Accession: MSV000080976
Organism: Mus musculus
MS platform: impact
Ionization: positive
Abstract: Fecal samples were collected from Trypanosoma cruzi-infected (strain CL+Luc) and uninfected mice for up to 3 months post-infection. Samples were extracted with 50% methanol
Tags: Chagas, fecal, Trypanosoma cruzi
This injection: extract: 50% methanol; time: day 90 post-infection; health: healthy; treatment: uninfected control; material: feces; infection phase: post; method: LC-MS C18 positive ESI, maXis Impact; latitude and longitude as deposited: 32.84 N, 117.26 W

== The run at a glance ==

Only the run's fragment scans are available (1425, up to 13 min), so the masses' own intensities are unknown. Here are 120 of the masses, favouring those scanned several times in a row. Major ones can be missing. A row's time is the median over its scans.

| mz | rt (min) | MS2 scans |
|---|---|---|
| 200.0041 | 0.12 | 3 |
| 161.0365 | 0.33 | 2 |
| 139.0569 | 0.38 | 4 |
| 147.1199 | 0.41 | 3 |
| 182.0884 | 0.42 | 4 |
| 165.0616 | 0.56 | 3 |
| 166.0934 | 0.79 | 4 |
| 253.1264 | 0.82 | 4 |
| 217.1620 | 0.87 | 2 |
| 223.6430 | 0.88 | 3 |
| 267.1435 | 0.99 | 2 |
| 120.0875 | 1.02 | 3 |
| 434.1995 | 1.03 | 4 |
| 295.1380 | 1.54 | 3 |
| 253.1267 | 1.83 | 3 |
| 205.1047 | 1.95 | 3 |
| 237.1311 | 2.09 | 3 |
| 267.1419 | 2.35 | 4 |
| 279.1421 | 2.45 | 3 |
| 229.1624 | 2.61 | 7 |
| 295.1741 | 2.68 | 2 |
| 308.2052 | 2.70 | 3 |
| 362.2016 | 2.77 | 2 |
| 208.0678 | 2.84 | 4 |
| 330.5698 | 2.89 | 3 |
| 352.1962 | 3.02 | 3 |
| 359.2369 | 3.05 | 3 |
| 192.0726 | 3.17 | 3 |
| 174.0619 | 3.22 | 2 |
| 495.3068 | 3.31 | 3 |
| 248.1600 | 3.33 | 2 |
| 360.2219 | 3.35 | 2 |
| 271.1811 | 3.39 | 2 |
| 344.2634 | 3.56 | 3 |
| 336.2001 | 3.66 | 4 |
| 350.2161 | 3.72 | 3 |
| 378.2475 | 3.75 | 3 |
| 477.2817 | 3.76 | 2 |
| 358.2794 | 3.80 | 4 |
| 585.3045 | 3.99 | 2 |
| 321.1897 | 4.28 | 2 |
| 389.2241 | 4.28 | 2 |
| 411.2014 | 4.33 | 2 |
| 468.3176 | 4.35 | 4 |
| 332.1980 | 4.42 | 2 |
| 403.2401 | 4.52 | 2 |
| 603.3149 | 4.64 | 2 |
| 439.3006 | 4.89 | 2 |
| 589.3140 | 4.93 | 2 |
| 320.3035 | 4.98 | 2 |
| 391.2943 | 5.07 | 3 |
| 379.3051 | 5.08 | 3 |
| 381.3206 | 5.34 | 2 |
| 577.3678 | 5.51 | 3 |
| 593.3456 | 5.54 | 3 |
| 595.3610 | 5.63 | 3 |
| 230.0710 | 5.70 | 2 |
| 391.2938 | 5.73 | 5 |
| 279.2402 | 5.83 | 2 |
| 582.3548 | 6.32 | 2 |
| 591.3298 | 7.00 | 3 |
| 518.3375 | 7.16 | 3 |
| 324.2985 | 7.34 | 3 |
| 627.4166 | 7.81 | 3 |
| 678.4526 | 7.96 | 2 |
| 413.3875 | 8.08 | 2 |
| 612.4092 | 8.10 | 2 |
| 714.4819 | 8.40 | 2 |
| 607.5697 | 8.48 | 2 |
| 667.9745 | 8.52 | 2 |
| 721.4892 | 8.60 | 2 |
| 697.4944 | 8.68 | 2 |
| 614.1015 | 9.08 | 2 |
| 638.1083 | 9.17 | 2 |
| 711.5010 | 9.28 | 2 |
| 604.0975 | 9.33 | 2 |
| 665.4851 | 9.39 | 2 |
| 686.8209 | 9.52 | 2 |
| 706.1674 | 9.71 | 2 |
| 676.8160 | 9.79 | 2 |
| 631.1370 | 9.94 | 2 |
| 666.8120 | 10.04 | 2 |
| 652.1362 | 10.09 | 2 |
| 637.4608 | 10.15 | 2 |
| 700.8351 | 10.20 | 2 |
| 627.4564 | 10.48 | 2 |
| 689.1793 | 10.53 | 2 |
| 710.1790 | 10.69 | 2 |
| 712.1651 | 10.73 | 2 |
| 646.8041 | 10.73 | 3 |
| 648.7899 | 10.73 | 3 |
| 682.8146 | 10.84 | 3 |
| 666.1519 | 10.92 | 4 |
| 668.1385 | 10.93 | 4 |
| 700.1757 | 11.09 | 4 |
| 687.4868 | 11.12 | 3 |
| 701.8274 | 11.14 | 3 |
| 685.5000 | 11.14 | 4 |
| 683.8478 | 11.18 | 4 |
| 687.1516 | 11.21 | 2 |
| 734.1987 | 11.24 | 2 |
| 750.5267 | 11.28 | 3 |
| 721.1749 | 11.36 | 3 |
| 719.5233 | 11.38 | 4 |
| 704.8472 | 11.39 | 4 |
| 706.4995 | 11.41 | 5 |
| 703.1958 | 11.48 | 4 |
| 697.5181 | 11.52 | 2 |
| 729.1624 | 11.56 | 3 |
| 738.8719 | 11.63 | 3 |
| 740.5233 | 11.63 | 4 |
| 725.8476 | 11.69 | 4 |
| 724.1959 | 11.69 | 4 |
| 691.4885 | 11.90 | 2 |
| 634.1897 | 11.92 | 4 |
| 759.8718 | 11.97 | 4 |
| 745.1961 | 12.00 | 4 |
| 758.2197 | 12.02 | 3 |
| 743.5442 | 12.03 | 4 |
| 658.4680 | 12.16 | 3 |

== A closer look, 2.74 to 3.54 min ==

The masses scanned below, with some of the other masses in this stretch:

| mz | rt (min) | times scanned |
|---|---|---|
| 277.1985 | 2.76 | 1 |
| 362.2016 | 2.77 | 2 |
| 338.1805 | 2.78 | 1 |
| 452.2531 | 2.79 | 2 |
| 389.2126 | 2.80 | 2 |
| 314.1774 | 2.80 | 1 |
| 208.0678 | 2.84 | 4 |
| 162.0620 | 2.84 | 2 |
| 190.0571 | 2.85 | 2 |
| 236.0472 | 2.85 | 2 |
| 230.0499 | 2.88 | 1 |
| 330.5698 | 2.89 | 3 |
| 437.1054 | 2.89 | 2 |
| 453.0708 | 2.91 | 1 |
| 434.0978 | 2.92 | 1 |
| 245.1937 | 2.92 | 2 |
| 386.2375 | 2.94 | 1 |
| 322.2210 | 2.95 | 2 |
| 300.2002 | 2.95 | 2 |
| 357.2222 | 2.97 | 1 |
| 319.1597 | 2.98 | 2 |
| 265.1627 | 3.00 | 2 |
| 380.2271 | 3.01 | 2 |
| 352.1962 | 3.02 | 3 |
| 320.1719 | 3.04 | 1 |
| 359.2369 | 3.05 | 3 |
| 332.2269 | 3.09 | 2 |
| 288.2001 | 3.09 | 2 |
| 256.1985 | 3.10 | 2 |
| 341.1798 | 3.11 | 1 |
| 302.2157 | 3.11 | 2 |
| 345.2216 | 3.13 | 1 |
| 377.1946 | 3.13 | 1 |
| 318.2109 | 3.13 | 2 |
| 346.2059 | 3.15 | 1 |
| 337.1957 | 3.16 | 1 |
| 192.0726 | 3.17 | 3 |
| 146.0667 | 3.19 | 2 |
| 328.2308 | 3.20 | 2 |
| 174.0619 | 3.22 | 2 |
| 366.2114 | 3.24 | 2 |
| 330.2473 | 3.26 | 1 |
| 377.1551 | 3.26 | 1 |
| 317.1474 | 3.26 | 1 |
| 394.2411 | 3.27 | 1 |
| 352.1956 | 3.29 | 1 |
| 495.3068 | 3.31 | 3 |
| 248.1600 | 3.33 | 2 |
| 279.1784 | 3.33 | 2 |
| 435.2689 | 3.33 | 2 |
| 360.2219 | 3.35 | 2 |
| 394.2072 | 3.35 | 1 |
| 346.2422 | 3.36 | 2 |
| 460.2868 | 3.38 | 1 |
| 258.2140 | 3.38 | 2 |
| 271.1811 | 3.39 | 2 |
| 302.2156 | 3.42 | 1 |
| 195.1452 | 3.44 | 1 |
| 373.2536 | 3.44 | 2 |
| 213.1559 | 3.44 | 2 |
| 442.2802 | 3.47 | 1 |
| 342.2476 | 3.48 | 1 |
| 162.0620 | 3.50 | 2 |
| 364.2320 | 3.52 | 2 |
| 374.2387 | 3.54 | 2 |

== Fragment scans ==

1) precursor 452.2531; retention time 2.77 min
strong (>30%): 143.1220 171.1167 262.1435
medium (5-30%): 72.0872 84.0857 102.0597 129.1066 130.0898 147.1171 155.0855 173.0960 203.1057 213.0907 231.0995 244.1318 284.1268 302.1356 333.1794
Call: Ion formula probably C20H38NO10+. The call may need more than this one scan.

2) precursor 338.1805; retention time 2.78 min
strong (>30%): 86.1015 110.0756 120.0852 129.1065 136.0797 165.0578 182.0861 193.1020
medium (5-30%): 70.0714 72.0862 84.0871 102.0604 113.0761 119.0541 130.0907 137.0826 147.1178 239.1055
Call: Candidate ion formulas, none certain: C18H28NO3S+ 0.14. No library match.

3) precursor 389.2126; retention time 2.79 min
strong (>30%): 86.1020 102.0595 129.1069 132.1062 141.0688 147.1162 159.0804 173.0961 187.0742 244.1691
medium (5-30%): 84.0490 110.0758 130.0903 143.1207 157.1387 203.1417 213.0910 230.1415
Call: No formula scored well. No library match.

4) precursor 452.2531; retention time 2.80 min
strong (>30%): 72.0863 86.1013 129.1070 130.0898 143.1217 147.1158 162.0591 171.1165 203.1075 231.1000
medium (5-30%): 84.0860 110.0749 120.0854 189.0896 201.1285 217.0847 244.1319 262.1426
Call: Ion formula probably C20H38NO10+. The call may need more than this one scan.

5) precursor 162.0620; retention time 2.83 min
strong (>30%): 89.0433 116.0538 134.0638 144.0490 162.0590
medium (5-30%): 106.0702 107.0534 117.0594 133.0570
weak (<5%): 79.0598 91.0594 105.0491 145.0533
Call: Ion C6H12NO2S+, likely [M+H]+ of C6H11NO2S; structure open.

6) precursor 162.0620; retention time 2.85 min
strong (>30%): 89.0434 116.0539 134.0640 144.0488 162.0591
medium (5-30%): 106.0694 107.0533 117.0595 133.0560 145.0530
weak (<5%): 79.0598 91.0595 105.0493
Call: Ion C6H12NO2S+, likely [M+H]+ of C6H11NO2S; structure open.

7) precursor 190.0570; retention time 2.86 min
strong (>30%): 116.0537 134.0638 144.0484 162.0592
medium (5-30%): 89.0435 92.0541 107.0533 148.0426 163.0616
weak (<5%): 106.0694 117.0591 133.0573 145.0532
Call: Likely aluminium adduct ion: AlC10H11O2+.

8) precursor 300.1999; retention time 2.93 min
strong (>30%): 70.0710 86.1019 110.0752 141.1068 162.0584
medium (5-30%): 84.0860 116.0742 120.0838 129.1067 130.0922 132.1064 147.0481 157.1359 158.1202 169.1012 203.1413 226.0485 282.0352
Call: No formula scored well. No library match.

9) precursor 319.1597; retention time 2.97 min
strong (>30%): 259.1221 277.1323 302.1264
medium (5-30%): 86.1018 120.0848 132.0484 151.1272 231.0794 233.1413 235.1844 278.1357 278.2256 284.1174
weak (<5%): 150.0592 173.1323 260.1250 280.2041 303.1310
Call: Likely metal adduct ion.

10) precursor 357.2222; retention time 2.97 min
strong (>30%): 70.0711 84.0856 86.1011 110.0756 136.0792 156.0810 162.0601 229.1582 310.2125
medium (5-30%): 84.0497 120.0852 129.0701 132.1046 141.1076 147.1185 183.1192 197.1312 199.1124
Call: No formula scored well. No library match.

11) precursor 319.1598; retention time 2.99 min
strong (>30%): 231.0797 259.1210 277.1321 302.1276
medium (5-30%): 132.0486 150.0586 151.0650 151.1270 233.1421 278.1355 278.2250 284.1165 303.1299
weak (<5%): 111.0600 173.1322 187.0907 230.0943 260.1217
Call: Likely metal adduct ion.

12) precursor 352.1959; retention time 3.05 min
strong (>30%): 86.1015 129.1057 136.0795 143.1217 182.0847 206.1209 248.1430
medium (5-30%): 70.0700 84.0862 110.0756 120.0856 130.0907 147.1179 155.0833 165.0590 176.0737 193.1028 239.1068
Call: No formula scored well. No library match.

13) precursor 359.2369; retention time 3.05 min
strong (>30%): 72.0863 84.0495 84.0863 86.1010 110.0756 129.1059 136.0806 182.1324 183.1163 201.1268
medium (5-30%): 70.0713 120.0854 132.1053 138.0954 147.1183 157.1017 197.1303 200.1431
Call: No formula scored well. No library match.

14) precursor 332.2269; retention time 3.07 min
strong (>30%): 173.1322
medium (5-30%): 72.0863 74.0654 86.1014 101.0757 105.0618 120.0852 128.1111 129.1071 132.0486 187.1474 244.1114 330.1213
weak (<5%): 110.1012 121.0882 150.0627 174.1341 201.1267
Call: Candidate ion formulas, none certain: C17H34NO3S+ 0.11. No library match.

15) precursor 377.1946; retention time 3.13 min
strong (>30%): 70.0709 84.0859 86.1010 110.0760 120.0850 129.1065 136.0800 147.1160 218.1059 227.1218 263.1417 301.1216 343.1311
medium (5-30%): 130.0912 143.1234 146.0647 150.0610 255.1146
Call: Ion formula probably C16H29N2O8+. This scan alone may not settle the call. Some main peaks are unassigned, so the spectrum may be mixed.

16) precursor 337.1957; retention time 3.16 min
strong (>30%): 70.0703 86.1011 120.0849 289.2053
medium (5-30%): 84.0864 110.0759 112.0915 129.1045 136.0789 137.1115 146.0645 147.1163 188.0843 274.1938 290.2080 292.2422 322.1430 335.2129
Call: Likely calcium adduct ion: CaC14H35NO3S+.

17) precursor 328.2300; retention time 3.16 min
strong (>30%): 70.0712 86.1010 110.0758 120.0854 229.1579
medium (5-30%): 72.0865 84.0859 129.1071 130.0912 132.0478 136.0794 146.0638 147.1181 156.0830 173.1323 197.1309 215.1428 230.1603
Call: Ion formula probably C21H30NO2+. The call may need more than this one scan. Some main peaks are unassigned, so the spectrum may be mixed.

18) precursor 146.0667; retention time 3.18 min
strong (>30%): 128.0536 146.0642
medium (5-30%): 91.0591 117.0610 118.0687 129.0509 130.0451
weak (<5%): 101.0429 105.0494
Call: Ion C6H12NOS+, likely [M+H]+ of C6H11NOS; structure open.

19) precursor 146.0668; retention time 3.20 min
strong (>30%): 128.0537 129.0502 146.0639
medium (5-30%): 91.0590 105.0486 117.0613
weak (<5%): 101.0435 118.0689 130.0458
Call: Ion C6H12NOS+, likely [M+H]+ of C6H11NOS; structure open.

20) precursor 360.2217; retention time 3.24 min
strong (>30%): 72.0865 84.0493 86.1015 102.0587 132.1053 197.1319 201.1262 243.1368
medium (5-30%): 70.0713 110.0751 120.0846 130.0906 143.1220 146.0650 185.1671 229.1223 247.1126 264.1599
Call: Ion formula probably C21H30NO4+. The call may need more than this one scan. Some main peaks are unassigned, so the spectrum may be mixed.

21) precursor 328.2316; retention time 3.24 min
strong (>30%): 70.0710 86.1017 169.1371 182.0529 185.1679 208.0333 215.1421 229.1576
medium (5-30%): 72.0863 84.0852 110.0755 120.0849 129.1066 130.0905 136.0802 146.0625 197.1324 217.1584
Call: Ion formula probably C14H34NO7+. The call may need more than this one scan. Some main peaks are unassigned, so the spectrum may be mixed.

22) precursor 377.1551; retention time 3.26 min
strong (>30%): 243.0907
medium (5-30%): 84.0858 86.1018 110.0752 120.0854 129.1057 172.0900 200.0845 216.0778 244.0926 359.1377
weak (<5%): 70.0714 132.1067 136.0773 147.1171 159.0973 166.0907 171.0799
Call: Candidate ion formulas, none certain: C19H25N2O4S+ 0.27. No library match.

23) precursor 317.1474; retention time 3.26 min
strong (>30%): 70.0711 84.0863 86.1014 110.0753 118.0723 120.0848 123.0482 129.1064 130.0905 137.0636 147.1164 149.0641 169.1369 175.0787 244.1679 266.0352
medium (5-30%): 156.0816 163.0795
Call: Ion formula probably C15H22N2NaO4+. This ion alone may not settle the call. Some main peaks are unassigned, so the spectrum may be mixed.

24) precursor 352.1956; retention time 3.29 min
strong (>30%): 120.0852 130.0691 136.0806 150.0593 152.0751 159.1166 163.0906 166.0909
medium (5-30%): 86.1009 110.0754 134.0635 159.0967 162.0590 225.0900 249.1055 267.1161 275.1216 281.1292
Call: Candidate ion formulas, none certain: C19H30NO3S+ 0.47. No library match.

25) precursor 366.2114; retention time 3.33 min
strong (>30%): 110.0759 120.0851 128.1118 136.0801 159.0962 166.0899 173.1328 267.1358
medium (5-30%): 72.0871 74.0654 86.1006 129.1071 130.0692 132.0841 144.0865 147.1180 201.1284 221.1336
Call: Candidate ion formulas, none certain: C20H32NO3S+ 0.35. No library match.

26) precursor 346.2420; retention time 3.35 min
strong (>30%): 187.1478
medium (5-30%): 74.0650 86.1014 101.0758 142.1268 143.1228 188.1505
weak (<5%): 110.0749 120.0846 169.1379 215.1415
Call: Ion formula probably C21H32NO3+. This scan alone may not settle the call.

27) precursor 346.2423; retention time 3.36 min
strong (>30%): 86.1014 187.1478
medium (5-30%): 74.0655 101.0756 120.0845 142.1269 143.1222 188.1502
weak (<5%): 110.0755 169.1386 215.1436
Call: Ion formula probably C21H32NO3+. This scan alone may not settle the call.

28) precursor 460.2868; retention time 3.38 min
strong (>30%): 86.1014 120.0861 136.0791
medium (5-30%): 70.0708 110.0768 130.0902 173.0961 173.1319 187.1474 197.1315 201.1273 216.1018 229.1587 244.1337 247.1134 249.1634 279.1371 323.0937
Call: Ion formula probably C21H39N4O7+. The selected precursor is its M+1 isotope peak.

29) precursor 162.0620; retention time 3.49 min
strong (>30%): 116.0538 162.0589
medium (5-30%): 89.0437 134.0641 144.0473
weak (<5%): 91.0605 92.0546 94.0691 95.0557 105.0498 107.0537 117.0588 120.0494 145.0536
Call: Ion C6H12NO2S+, likely [M+H]+ of C6H11NO2S; structure open.

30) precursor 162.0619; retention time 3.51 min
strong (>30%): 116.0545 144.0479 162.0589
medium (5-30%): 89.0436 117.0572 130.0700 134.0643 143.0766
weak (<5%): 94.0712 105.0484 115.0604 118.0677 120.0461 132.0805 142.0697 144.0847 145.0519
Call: Ion C6H12NO2S+, likely [M+H]+ of C6H11NO2S; structure open.

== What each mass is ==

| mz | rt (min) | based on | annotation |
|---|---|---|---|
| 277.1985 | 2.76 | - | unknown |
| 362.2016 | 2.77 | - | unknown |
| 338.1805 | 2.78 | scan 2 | unknown |
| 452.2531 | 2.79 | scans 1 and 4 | tentatively C20H38NO10+ |
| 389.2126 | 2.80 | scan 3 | unknown |
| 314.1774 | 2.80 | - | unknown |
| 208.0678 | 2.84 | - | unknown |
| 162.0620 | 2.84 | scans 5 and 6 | probably C6H11NO2S [M+H]+ |
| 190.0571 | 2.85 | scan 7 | probably an aluminium adduct ion |
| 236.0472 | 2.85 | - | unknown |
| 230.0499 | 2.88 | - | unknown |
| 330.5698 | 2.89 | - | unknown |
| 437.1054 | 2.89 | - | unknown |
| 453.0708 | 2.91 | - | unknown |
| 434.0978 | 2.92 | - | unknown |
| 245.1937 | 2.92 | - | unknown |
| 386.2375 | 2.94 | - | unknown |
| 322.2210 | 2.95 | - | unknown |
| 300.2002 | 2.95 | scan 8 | unknown |
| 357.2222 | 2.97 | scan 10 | unknown |
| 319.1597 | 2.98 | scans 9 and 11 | probably a metal adduct ion |
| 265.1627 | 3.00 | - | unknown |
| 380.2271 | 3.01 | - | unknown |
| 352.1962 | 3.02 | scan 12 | unknown |
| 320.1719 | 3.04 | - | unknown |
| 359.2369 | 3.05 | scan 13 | unknown |
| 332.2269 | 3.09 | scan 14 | unknown |
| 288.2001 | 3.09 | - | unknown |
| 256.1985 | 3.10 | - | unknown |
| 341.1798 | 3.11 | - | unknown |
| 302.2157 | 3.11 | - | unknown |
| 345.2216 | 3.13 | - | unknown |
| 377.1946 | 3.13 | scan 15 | tentatively C16H29N2O8+ (the spectrum may be mixed) |
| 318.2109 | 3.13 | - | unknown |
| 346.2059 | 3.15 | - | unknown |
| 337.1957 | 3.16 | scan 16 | probably a calcium adduct ion |
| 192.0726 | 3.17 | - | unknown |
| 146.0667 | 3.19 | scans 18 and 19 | probably C6H11NOS [M+H]+ |
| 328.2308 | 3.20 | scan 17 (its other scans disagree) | tentatively C21H30NO2+ (the spectrum may be mixed) |
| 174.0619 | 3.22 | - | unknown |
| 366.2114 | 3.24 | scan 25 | unknown |
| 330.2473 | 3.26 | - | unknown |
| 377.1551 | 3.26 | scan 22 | unknown |
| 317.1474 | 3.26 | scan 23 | tentatively C15H22N2NaO4+ (the spectrum may be mixed) |
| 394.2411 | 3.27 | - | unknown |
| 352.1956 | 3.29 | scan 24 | unknown |
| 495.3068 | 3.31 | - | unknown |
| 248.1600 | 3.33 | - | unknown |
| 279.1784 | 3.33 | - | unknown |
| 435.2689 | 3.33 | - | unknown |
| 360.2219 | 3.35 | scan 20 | tentatively C21H30NO4+ (the spectrum may be mixed) |
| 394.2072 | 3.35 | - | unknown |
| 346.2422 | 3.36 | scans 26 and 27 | tentatively C21H32NO3+ |
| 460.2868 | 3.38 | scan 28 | perhaps an isotope peak of C21H39N4O7+ |
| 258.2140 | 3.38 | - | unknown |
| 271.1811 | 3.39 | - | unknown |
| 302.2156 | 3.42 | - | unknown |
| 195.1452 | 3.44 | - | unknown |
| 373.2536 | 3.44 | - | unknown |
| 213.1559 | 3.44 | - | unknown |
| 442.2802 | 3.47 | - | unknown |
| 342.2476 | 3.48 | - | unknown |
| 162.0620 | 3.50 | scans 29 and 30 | probably C6H11NO2S [M+H]+ |
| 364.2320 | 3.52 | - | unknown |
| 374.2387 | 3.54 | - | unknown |